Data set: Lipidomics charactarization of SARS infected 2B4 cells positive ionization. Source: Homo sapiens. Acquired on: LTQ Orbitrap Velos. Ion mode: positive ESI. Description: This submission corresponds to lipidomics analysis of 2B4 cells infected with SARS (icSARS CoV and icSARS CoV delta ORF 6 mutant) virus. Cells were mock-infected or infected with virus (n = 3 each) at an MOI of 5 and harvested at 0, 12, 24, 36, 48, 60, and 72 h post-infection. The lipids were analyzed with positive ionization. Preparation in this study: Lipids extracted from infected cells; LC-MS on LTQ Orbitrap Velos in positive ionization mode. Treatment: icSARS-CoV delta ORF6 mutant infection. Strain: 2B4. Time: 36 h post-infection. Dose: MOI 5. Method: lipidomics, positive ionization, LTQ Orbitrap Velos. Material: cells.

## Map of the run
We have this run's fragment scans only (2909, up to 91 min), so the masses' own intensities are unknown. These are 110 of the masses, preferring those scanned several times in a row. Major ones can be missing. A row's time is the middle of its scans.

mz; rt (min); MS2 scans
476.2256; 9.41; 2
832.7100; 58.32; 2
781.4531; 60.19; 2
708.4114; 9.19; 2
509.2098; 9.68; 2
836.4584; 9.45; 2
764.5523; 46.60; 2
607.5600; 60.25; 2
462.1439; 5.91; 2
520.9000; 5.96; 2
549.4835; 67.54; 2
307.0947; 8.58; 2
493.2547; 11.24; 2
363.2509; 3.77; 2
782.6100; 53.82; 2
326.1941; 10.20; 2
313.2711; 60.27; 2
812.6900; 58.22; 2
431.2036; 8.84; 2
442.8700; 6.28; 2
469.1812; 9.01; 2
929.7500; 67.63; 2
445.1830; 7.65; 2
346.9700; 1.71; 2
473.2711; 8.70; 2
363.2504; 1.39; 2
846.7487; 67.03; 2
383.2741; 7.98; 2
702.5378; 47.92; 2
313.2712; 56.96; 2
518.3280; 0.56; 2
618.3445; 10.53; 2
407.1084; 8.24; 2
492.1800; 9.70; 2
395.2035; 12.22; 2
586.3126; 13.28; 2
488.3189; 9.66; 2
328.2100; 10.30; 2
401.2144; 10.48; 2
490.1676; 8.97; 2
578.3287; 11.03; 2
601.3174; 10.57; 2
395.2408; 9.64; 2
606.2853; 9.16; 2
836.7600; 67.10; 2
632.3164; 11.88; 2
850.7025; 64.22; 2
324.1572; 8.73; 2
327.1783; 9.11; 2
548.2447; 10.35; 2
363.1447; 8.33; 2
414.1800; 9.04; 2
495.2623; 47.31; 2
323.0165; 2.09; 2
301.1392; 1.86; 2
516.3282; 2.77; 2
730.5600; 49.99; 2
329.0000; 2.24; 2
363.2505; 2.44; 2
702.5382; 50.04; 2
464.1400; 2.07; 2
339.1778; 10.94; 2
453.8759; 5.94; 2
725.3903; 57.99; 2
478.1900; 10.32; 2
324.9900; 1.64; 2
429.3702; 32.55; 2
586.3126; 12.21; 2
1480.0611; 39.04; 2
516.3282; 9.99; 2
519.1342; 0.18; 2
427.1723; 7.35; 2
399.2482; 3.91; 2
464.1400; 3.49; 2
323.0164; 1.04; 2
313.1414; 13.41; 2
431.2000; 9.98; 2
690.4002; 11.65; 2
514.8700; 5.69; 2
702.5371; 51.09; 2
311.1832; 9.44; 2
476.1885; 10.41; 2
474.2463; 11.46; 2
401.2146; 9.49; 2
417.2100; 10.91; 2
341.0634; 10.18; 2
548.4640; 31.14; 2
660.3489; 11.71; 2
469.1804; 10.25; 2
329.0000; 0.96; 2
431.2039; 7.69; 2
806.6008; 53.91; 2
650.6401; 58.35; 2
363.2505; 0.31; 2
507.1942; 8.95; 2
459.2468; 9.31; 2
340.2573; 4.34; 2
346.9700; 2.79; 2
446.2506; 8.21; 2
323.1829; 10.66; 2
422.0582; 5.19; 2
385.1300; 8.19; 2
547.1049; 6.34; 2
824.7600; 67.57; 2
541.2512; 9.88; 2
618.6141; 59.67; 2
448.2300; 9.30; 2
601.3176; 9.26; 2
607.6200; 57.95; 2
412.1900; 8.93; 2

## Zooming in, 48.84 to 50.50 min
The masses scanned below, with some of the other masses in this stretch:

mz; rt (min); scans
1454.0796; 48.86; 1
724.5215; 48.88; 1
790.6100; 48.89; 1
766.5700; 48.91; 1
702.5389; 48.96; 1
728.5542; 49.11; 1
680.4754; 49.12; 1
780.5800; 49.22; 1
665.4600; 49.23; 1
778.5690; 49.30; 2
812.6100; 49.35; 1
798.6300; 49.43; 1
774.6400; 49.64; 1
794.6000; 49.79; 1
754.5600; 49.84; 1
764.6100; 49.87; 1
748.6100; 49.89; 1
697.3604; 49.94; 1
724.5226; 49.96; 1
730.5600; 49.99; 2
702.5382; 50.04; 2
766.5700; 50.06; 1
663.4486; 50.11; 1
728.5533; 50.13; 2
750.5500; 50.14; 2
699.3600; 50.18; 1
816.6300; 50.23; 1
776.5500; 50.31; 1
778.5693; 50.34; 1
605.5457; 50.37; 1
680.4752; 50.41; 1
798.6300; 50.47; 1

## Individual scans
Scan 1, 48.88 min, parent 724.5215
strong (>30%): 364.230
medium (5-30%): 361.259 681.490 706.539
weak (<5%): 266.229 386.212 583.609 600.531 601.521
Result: Best ion formula, uncertain: C41H75NO7P+. A better scan would help confirm this.

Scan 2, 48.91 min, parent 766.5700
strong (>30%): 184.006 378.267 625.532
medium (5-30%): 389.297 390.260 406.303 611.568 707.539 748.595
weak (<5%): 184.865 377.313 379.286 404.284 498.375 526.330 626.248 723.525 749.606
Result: Best ion formula, uncertain: C44H81NO7P+. Confidence 0.70.
Peak assignments: 707.539: C42H76O6P+; 390.260: C23H36NO4+

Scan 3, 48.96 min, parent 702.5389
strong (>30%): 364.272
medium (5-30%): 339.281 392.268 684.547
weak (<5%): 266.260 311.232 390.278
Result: Best ion formula, uncertain: C39H77NO7P+. A better scan would help confirm this. Confidence 0.72.

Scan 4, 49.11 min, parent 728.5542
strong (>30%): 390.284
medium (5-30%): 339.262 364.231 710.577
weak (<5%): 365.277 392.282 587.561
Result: Best ion formula, uncertain: C41H79NO7P+.

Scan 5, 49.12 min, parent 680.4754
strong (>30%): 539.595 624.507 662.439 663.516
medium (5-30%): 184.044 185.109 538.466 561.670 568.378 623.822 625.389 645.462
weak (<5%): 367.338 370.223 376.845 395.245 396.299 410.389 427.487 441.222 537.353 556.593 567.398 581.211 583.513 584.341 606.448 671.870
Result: Best ion formula, uncertain: C42H67NO4P+. Another ion of the same compound would help confirm this. Much of the strong signal is not assigned to this ion.

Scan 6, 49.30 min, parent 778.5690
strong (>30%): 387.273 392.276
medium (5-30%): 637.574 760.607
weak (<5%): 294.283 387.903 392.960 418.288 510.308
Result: Best ion formula, uncertain: C45H81NO7P+. A better scan would help confirm this. Confidence 0.74.
Peak assignments: 392.276: C23H38NO4+

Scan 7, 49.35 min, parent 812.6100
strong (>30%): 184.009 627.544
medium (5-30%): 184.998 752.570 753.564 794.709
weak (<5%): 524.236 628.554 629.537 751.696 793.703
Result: Best ion formula, uncertain: C46H87NO8P+.

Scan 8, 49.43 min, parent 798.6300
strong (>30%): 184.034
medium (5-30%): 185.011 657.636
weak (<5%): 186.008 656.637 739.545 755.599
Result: Likely formula C46H88NO7P ([M+H]+, ion C46H89NO7P+). Confidence 0.84.
Peak assignments: 755.599: C44H84O7P+; 184.034: C4H11NO5P+

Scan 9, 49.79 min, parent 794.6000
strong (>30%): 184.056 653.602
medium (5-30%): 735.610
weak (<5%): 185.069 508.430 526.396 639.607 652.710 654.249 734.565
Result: Best ion formula, uncertain: C46H85NO7P+. A better scan would help confirm this.

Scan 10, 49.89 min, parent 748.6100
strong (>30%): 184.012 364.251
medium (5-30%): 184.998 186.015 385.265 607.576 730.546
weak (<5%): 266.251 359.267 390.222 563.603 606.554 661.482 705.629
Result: Ranked ion formulas (unconfirmed): C42H87NO7P+ 0.14.

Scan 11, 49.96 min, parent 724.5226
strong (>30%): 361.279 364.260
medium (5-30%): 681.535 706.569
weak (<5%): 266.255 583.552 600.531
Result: Composition C41H75NO7P+; not identified further. Confidence 0.94. Class: Glycerophospholipids. A better scan would help confirm this.

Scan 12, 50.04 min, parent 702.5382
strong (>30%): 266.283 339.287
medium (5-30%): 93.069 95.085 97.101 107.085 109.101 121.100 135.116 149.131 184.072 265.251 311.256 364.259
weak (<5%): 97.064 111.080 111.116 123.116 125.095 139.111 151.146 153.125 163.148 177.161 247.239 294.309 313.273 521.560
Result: Likely formula C39H76NO7P ([M+H]+, ion C39H77NO7P+). A better scan would help confirm this. Confidence 0.90.
Peak assignments: 339.287: C21H39O3+; 311.256: C19H35O3+; 266.283: C18H36N+; 265.251: C18H33O+; 184.072: C5H15NO4P+; 149.131: C11H17+; 135.116: C10H15+; 125.095: C8H13O+; 123.116: C9H15+; 121.100: C9H13+; 111.116: C8H15+; 109.101: C8H13+; 107.085: C8H11+; 97.101: C7H13+; 95.085: C7H11+; 93.069: C7H9+

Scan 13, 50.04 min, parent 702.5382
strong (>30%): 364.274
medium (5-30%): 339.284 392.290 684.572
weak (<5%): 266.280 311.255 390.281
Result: Likely formula C39H76NO7P ([M+H]+, ion C39H77NO7P+). Confidence 0.87.
Peak assignments: 392.290: C20H43NO4P+; 339.284: C21H39O3+

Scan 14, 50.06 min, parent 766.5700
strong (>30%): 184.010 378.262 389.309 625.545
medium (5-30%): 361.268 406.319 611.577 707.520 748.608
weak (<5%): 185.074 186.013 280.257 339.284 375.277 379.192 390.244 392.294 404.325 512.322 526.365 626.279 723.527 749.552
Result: Best ion formula, uncertain: C44H81NO7P+. Confidence 0.66.
Peak assignments: 611.577: C42H75O2+; 378.262: C22H36NO4+; 361.268: C23H37O3+

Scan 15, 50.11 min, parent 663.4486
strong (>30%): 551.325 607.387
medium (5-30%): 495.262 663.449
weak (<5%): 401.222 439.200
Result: Tentatively Tris(2,4-di-tert-butylphenyl)phosphate, CC(C)(C)c1ccc(OP(=O)(Oc2ccc(C(C)(C)C)cc2C(C)(C)C)Oc2ccc(C(C)(C)C)cc2C(C)(C)C)c(C(C)(C)C)c1 (C42H63O4P, [M+H]+). Confidence 0.50.
Peak assignments: 663.449: precursor; 607.387: C38H56O4P+; 551.325: C34H48O4P+; 495.262: C30H40O4P+
Candidates for C42H63O4P [M+H]+, with the chance of each: 0.50 Tris(2,4-di-tert-butylphenyl)phosphate, CC(C)(C)c1ccc(OP(=O)(Oc2ccc(C(C)(C)C)cc2C(C)(C)C)Oc2ccc(C(C)(C)C)cc2C(C)(C)C)c(C(C)(C)C)c1; 0.50 none of these

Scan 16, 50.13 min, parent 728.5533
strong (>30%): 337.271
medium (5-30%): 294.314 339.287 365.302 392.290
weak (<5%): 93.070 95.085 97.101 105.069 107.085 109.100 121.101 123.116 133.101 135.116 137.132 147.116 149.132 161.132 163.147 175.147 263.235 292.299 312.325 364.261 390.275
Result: Best ion formula, uncertain: C41H79NO7P+. A better scan would help confirm this. Confidence 0.67.
Peak assignments: 365.302: C23H41O3+; 339.287: C21H39O3+; 337.271: C21H37O3+; 294.314: C20H40N+; 95.085: C7H11+

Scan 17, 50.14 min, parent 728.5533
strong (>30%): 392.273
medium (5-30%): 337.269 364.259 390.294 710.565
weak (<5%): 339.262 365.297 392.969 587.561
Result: Composition C41H79NO7P+; not identified further. Confidence 0.96.
Peak assignments: 339.262: C17H40O4P+; 337.269: C21H37O3+

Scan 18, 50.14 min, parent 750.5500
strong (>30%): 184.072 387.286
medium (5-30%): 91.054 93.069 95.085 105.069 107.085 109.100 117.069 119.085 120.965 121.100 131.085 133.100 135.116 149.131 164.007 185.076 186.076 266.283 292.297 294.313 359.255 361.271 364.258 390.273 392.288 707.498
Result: Unassigned.

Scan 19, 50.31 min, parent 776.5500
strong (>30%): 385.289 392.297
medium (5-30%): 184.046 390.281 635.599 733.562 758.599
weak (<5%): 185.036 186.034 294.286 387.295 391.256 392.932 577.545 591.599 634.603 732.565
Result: Best ion formula, uncertain: C45H79NO7P+.

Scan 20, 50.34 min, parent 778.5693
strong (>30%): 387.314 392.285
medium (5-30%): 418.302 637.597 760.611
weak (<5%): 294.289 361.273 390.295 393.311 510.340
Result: Best ion formula, uncertain: C45H81NO7P+. Confidence 0.82.
Peak assignments: 418.302: C22H45NO4P+

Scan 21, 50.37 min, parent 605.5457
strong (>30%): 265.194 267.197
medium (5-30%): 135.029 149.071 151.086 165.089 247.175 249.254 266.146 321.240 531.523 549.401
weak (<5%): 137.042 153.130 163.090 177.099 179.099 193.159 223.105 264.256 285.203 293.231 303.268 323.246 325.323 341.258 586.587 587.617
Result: Likely formula C39H74O5 ([M+H-H2O]+, ion C39H73O4+). Confidence 0.88. Class: Glycerolipids. A better scan would help confirm this.
Peak assignments: 321.240: C20H33O3+; 265.194: C20H25+; 249.254: C18H33+; 165.089: C10H13O2+

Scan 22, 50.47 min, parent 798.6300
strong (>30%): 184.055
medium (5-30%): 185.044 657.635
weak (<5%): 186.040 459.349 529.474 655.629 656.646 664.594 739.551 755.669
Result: Best ion formula, uncertain: C46H89NO7P+. A better scan would help confirm this. Much of the strong signal is not assigned to this ion.

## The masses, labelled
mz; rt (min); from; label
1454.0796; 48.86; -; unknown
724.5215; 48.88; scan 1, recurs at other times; tentatively C41H75NO7P+ (perhaps background, or a peak's tail)
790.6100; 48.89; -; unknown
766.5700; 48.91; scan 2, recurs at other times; tentatively C44H81NO7P+ (perhaps background, or a peak's tail)
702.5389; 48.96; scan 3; tentatively C39H77NO7P+
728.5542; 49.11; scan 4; tentatively C41H79NO7P+
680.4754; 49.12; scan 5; tentatively C42H67NO4P+ (the spectrum may be mixed)
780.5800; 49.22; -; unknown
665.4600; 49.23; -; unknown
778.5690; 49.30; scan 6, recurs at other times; tentatively C45H81NO7P+ (perhaps background, or a peak's tail)
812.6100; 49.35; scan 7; tentatively C46H87NO8P+
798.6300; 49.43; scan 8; probably C46H88NO7P [M+H]+
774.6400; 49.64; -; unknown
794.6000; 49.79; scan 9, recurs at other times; tentatively C46H85NO7P+ (perhaps background, or a peak's tail)
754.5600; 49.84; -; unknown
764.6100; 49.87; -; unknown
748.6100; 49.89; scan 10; unknown
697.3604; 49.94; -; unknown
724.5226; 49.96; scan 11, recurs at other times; probably C41H75NO7P+ (perhaps background, or a peak's tail)
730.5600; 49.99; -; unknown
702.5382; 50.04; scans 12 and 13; probably C39H76NO7P [M+H]+
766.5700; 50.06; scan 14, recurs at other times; tentatively C44H81NO7P+ (perhaps background, or a peak's tail)
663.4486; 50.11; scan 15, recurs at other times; tentatively Tris(2,4-di-tert-butylphenyl)phosphate, C42H63O4P [M+H]+, usually a lab contaminant (perhaps background, or a peak's tail)
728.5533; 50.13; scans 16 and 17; tentatively C41H79NO7P+
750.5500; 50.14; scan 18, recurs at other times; unknown (perhaps background, or a peak's tail)
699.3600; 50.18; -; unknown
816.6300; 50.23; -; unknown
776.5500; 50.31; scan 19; tentatively C45H79NO7P+
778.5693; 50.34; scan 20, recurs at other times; tentatively C45H81NO7P+ (perhaps background, or a peak's tail)
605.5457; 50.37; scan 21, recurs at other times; probably C39H74O5 [M+H-H2O]+ (perhaps background, or a peak's tail)
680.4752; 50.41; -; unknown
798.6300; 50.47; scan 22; tentatively C46H89NO7P+ (the spectrum may be mixed)